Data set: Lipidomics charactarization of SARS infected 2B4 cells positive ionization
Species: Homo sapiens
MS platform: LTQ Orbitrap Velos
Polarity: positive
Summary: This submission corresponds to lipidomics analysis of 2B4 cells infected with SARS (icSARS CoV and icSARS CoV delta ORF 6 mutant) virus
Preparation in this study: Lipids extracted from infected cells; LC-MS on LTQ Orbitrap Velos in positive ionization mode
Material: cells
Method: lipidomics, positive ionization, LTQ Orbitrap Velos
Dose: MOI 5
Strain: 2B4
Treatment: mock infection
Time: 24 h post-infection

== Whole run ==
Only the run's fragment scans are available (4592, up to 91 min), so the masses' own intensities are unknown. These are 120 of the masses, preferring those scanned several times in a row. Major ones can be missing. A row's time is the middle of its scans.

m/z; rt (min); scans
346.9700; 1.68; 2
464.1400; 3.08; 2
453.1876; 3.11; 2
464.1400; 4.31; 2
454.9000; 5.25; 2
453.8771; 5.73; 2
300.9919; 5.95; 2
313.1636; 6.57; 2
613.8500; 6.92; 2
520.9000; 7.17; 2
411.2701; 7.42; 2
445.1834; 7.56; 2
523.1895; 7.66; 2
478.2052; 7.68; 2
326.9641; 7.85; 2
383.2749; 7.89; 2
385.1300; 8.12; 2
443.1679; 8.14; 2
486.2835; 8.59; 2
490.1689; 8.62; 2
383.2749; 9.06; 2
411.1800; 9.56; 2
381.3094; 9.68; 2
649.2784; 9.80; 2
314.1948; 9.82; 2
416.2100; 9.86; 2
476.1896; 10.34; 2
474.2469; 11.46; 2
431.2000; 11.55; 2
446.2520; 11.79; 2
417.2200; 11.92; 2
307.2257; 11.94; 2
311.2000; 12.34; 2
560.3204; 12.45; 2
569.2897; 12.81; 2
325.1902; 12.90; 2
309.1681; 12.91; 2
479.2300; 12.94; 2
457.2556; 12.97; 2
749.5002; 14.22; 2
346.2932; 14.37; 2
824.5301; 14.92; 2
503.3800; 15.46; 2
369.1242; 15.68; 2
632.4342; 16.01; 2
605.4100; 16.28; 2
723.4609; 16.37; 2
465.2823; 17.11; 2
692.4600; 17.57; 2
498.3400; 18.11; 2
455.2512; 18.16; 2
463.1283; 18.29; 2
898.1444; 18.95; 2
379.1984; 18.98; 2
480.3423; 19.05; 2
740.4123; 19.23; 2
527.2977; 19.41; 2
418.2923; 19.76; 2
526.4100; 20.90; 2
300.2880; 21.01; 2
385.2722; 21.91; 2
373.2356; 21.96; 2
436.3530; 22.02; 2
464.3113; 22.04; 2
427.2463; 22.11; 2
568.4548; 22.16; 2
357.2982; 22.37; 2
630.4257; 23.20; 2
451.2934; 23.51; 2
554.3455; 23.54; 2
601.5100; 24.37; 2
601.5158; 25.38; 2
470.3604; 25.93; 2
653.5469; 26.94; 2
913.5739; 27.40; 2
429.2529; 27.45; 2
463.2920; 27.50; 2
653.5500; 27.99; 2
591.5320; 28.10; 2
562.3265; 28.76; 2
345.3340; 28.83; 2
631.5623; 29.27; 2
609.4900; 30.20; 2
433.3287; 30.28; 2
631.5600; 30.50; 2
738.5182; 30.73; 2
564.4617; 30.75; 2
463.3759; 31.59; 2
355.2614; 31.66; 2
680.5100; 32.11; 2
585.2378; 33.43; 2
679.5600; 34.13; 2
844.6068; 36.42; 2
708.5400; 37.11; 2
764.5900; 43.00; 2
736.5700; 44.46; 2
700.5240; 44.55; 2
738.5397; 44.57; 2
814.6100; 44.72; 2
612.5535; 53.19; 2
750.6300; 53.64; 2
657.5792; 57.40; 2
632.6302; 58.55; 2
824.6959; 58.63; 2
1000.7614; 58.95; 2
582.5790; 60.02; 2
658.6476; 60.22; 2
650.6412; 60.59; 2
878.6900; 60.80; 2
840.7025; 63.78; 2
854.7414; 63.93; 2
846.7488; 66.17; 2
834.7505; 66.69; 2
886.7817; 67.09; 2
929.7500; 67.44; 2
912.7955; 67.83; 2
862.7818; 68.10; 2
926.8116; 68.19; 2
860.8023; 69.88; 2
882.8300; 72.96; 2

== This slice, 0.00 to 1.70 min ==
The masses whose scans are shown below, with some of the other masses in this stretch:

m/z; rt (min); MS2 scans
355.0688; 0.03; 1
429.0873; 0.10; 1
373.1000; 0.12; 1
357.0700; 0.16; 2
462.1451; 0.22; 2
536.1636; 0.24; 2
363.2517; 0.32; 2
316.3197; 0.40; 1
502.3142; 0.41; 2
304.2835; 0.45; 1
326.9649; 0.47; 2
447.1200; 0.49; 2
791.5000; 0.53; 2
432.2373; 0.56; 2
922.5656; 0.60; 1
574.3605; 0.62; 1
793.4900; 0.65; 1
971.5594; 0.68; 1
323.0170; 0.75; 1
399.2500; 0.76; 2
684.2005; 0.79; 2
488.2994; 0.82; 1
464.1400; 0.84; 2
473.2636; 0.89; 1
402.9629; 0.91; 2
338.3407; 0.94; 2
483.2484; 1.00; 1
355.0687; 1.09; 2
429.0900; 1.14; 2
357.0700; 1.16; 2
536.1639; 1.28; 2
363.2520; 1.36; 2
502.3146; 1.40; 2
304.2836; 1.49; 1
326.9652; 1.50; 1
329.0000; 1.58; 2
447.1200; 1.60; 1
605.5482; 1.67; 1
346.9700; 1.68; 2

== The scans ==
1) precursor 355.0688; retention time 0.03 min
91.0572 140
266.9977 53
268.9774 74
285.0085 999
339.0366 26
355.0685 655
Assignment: Reads as siloxane background ion.

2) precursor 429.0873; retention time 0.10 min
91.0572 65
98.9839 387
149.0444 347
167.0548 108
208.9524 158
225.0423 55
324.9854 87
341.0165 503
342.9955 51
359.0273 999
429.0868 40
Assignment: Reads as siloxane background ion.

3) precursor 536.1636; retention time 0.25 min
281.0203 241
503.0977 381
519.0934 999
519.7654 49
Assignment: Reads as siloxane background ion. This scan alone may not settle the call.

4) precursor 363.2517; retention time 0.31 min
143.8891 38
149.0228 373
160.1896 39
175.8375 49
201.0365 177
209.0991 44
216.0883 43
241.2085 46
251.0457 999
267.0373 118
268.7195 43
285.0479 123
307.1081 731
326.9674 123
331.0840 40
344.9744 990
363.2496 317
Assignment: Tentative composition C22H35O4+. Much of the strong signal is not assigned to this ion.

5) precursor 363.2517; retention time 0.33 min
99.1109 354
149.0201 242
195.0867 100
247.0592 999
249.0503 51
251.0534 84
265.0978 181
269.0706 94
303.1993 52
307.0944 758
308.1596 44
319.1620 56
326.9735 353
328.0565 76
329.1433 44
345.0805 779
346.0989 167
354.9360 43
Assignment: Tentative composition C22H35O4+. This scan alone may not settle the call. Much of the strong signal is not assigned to this ion.

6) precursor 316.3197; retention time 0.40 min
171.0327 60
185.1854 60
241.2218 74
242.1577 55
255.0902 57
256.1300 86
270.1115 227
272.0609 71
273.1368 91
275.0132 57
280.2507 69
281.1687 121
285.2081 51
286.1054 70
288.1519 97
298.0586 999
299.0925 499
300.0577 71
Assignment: Tentative composition C19H42NO2+. Much of the strong signal is not assigned to this ion.

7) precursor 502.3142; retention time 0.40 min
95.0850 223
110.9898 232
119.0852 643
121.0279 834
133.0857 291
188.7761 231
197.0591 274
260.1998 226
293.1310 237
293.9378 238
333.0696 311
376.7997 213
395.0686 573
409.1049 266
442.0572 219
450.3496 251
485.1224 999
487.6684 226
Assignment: Tentative composition C29H44NO6+. This scan alone may not settle the call. Much of the strong signal is not assigned to this ion.

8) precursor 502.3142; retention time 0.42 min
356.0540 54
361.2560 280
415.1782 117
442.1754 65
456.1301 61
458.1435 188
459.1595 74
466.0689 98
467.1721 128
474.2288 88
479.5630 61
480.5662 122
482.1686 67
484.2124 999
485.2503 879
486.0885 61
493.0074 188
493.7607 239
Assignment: Tentative composition C29H44NO6+. This scan alone may not settle the call. Much of the strong signal is not assigned to this ion.

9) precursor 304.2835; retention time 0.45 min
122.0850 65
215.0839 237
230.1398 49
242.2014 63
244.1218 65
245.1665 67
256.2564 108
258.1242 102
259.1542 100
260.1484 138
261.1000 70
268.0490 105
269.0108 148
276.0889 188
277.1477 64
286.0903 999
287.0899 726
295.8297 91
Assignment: Tentative composition C17H38NO3+. This scan alone may not settle the call. Much of the strong signal is not assigned to this ion.

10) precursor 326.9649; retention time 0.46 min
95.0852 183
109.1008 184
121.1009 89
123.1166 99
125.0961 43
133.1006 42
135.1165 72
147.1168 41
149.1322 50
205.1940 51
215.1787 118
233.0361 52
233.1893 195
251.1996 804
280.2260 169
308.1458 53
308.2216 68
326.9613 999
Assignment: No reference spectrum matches. Formula: undetermined. Low-mass fragments fit 125.0961 C8H13O+, 123.1166 C9H15+, 121.1009 C9H13+, 109.1008 C8H13+, 95.0852 C7H11+.

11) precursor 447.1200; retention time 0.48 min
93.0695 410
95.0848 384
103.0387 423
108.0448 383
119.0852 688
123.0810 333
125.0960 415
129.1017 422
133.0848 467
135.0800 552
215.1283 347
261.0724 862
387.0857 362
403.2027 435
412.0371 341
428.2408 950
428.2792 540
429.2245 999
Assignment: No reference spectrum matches. Formula: undetermined. Low-mass fragments fit 135.0800 C9H11O+, 129.1017 C6H13N2O+, 125.0960 C8H13O+, 119.0852 C9H11+, 103.0387 C4H7O3+, 95.0848 C7H11+, 93.0695 C7H9+.

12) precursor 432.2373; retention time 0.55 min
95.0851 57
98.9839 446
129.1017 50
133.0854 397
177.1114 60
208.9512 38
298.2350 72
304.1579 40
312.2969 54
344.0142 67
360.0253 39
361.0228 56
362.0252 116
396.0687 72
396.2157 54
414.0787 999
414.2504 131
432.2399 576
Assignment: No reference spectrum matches. Formula: undetermined. Low-mass fragments fit 133.0854 C6H13O3+, 95.0851 C7H11+.

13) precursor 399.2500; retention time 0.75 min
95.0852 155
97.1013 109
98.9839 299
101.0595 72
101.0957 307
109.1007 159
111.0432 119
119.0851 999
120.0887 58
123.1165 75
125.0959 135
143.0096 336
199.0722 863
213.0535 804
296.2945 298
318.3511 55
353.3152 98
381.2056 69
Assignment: Tentatively Tri(butoxyethyl)phosphate, CCCCOCCOP(=O)(OCCOCCCC)OCCOCCCC (C18H39O7P, [M+H]+).
Peak formulas, by exact mass:
199.0722: C6H16O5P+
143.0096: C2H8O5P+
125.0959: C8H13O+
123.1165: C9H15+
119.0851: C9H11+
111.0432: C6H7O2+
109.1007: C8H13+
101.0957: C6H13O+
101.0595: C5H9O2+
98.9839: H4O4P+
97.1013: C7H13+
95.0852: C7H11+
Chance of each structure for C18H39O7P [M+H]+:
Tri(butoxyethyl)phosphate, CCCCOCCOP(=O)(OCCOCCCC)OCCOCCCC, p=60%
tris[1-(2-methylpropoxy)ethyl] phosphate, CC(C)COC(C)OP(=O)(OC(C)OCC(C)C)OC(C)OCC(C)C, p=5%
tris[2-(2-methylpropoxy)ethyl] phosphate, CC(C)COCCOP(=O)(OCCOCC(C)C)OCCOCC(C)C, p=3%
none of these, p=32%

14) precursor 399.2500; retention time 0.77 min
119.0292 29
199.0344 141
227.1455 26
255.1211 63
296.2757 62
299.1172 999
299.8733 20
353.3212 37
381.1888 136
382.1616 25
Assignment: Tentative composition C18H40O7P+. This scan alone may not settle the call. Much of the strong signal is not assigned to this ion.

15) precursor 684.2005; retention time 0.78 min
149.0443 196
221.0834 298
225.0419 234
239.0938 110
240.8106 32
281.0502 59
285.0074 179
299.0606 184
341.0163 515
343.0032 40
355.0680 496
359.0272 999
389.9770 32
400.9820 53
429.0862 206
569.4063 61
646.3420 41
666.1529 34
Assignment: Reads as siloxane background ion.

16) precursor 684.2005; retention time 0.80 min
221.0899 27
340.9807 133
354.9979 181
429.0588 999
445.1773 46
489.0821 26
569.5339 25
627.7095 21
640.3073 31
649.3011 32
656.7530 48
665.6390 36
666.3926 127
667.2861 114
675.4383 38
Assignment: Reads as siloxane background ion. This scan alone may not settle the call.

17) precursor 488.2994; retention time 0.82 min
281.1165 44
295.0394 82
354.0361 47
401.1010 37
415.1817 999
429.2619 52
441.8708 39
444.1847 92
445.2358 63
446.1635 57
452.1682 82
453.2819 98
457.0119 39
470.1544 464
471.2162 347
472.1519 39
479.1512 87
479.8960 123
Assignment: Tentative composition C28H42NO6+. This scan alone may not settle the call. Much of the strong signal is not assigned to this ion.

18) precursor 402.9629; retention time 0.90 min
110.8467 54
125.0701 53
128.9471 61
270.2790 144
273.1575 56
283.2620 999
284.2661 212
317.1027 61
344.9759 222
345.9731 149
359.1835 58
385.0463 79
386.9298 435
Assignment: Reads as inorganic or metal-containing ion. This scan alone may not settle the call.

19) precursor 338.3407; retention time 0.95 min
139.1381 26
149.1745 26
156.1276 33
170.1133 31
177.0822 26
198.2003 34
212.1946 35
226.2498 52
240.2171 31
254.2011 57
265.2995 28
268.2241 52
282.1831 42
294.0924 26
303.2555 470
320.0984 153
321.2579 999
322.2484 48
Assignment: Ion formula C22H44NO+; adduct and structure open. This scan alone may not settle the call. Much of the strong signal is not assigned to this ion.

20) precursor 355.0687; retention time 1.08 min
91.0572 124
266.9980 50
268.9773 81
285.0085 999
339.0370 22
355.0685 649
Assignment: Reads as siloxane background ion.

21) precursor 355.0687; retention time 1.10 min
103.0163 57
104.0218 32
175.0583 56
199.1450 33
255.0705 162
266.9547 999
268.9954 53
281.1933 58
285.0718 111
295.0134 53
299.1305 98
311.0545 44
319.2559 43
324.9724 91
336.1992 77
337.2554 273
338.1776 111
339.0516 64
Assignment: Reads as siloxane background ion. This scan alone may not settle the call.

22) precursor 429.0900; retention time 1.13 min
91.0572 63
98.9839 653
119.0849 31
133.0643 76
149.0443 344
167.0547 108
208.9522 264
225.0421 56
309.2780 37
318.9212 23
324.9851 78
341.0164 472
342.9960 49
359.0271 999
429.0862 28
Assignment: Reads as siloxane background ion.

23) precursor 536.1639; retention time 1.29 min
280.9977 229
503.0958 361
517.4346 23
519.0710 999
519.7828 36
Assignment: Reads as siloxane background ion. This scan alone may not settle the call.

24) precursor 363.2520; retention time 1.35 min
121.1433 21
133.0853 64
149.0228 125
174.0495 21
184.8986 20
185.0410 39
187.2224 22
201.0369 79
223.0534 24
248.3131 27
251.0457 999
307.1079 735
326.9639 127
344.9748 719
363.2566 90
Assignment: Tentative composition C22H35O4+. Much of the strong signal is not assigned to this ion.

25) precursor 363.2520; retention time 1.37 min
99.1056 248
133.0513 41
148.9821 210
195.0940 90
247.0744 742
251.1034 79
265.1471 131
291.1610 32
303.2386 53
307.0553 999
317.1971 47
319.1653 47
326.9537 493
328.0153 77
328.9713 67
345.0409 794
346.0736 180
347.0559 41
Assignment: Tentative composition C22H35O4+. This scan alone may not settle the call. Much of the strong signal is not assigned to this ion.

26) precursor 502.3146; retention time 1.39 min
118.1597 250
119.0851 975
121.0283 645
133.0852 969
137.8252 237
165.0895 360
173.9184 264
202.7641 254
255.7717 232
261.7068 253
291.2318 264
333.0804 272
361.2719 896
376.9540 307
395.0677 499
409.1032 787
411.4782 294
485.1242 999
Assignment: Tentative composition C29H44NO6+. This scan alone may not settle the call.

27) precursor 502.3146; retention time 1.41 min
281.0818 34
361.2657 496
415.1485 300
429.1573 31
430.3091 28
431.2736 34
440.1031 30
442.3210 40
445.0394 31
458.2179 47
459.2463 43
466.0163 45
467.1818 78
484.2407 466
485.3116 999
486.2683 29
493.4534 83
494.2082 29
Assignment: Tentative composition C29H44NO6+. This scan alone may not settle the call. Much of the strong signal is not assigned to this ion.

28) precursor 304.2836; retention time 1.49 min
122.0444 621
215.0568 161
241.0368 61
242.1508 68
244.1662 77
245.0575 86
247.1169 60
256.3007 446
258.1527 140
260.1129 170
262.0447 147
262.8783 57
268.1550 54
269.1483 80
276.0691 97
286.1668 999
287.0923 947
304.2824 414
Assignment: Ion formula C17H38NO3+; adduct and structure open. This scan alone may not settle the call. Much of the strong signal is not assigned to this ion.

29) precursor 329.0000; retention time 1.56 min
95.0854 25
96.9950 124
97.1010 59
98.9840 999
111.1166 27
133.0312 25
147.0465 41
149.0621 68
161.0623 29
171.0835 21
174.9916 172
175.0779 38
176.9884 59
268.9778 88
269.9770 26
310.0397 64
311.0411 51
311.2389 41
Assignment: [M+K]+ of C10H14N2O4S2; a weak lead is sultiame, NS(=O)(=O)c1ccc(N2CCCCS2(=O)=O)cc1 or something close to it.
Peak formulas, by exact mass:
176.9884: C6H6KN2S+
149.0621: C6H13O2S+
147.0465: C6H11O2S+
98.9840: C2H4KO2+
97.1010: C7H13+
96.9950: CH5O3S+
Chance of each structure for C10H14N2O4S2 [M+K]+:
sultiame, NS(=O)(=O)c1ccc(N2CCCCS2(=O)=O)cc1, p=43%
none of these, p=57%

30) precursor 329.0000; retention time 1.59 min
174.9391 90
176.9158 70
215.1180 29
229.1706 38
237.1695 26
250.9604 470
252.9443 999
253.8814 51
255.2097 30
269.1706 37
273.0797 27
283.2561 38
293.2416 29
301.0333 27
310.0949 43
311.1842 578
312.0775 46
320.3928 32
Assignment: Reads as inorganic or metal-containing ion. This scan alone may not settle the call.

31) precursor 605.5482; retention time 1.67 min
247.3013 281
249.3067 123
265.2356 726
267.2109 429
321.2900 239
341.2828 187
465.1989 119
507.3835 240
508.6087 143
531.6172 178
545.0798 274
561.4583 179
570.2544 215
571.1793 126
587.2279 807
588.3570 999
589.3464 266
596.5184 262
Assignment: Ion formula C39H73O4+; adduct and structure open. This scan alone may not settle the call. Much of the strong signal is not assigned to this ion.

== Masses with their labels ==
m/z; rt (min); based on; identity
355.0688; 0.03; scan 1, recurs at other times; probably a siloxane background ion (perhaps background, or a peak's tail)
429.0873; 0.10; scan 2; probably a siloxane background ion
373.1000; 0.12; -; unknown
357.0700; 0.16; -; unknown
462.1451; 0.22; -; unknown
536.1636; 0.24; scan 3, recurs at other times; probably a siloxane background ion (perhaps background, or a peak's tail)
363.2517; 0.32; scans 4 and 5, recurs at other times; tentatively C22H35O4+ (the spectrum may be mixed) (perhaps background, or a peak's tail)
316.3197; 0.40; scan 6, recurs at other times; tentatively C19H42NO2+ (the spectrum may be mixed) (perhaps background, or a peak's tail)
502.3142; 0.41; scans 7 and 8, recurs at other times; tentatively C29H44NO6+ (the spectrum may be mixed) (perhaps background, or a peak's tail)
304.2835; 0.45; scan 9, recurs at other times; tentatively C17H38NO3+ (the spectrum may be mixed) (perhaps background, or a peak's tail)
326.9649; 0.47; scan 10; unknown
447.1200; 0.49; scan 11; unknown
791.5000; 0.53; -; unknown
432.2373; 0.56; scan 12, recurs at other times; unknown (perhaps background, or a peak's tail)
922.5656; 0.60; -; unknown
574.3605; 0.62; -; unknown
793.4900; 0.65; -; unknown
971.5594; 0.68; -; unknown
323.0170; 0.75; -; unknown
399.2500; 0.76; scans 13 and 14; tentatively Tri(butoxyethyl)phosphate, C18H39O7P [M+H]+, usually a lab contaminant
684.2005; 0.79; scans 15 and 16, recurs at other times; probably a siloxane background ion (perhaps background, or a peak's tail)
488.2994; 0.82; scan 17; tentatively C28H42NO6+ (the spectrum may be mixed)
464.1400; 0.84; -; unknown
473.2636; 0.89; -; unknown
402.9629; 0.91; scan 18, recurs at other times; probably an inorganic or metal-containing ion (perhaps background, or a peak's tail)
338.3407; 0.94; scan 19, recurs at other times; probably C22H44NO+ (the spectrum may be mixed) (perhaps background, or a peak's tail)
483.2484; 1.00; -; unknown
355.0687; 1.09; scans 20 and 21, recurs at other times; probably a siloxane background ion (perhaps background, or a peak's tail)
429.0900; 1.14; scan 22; probably a siloxane background ion
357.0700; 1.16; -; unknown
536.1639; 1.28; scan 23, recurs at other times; probably a siloxane background ion (perhaps background, or a peak's tail)
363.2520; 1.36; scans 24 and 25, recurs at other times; tentatively C22H35O4+ (the spectrum may be mixed) (perhaps background, or a peak's tail)
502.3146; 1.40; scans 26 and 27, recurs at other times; tentatively C29H44NO6+ (perhaps background, or a peak's tail)
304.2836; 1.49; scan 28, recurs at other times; probably C17H38NO3+ (the spectrum may be mixed) (perhaps background, or a peak's tail)
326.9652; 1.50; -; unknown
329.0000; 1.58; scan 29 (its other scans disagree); tentatively sultiame or an isomer, C10H14N2O4S2 [M+K]+
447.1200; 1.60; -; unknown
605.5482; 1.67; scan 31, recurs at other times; probably C39H73O4+ (the spectrum may be mixed) (perhaps background, or a peak's tail)
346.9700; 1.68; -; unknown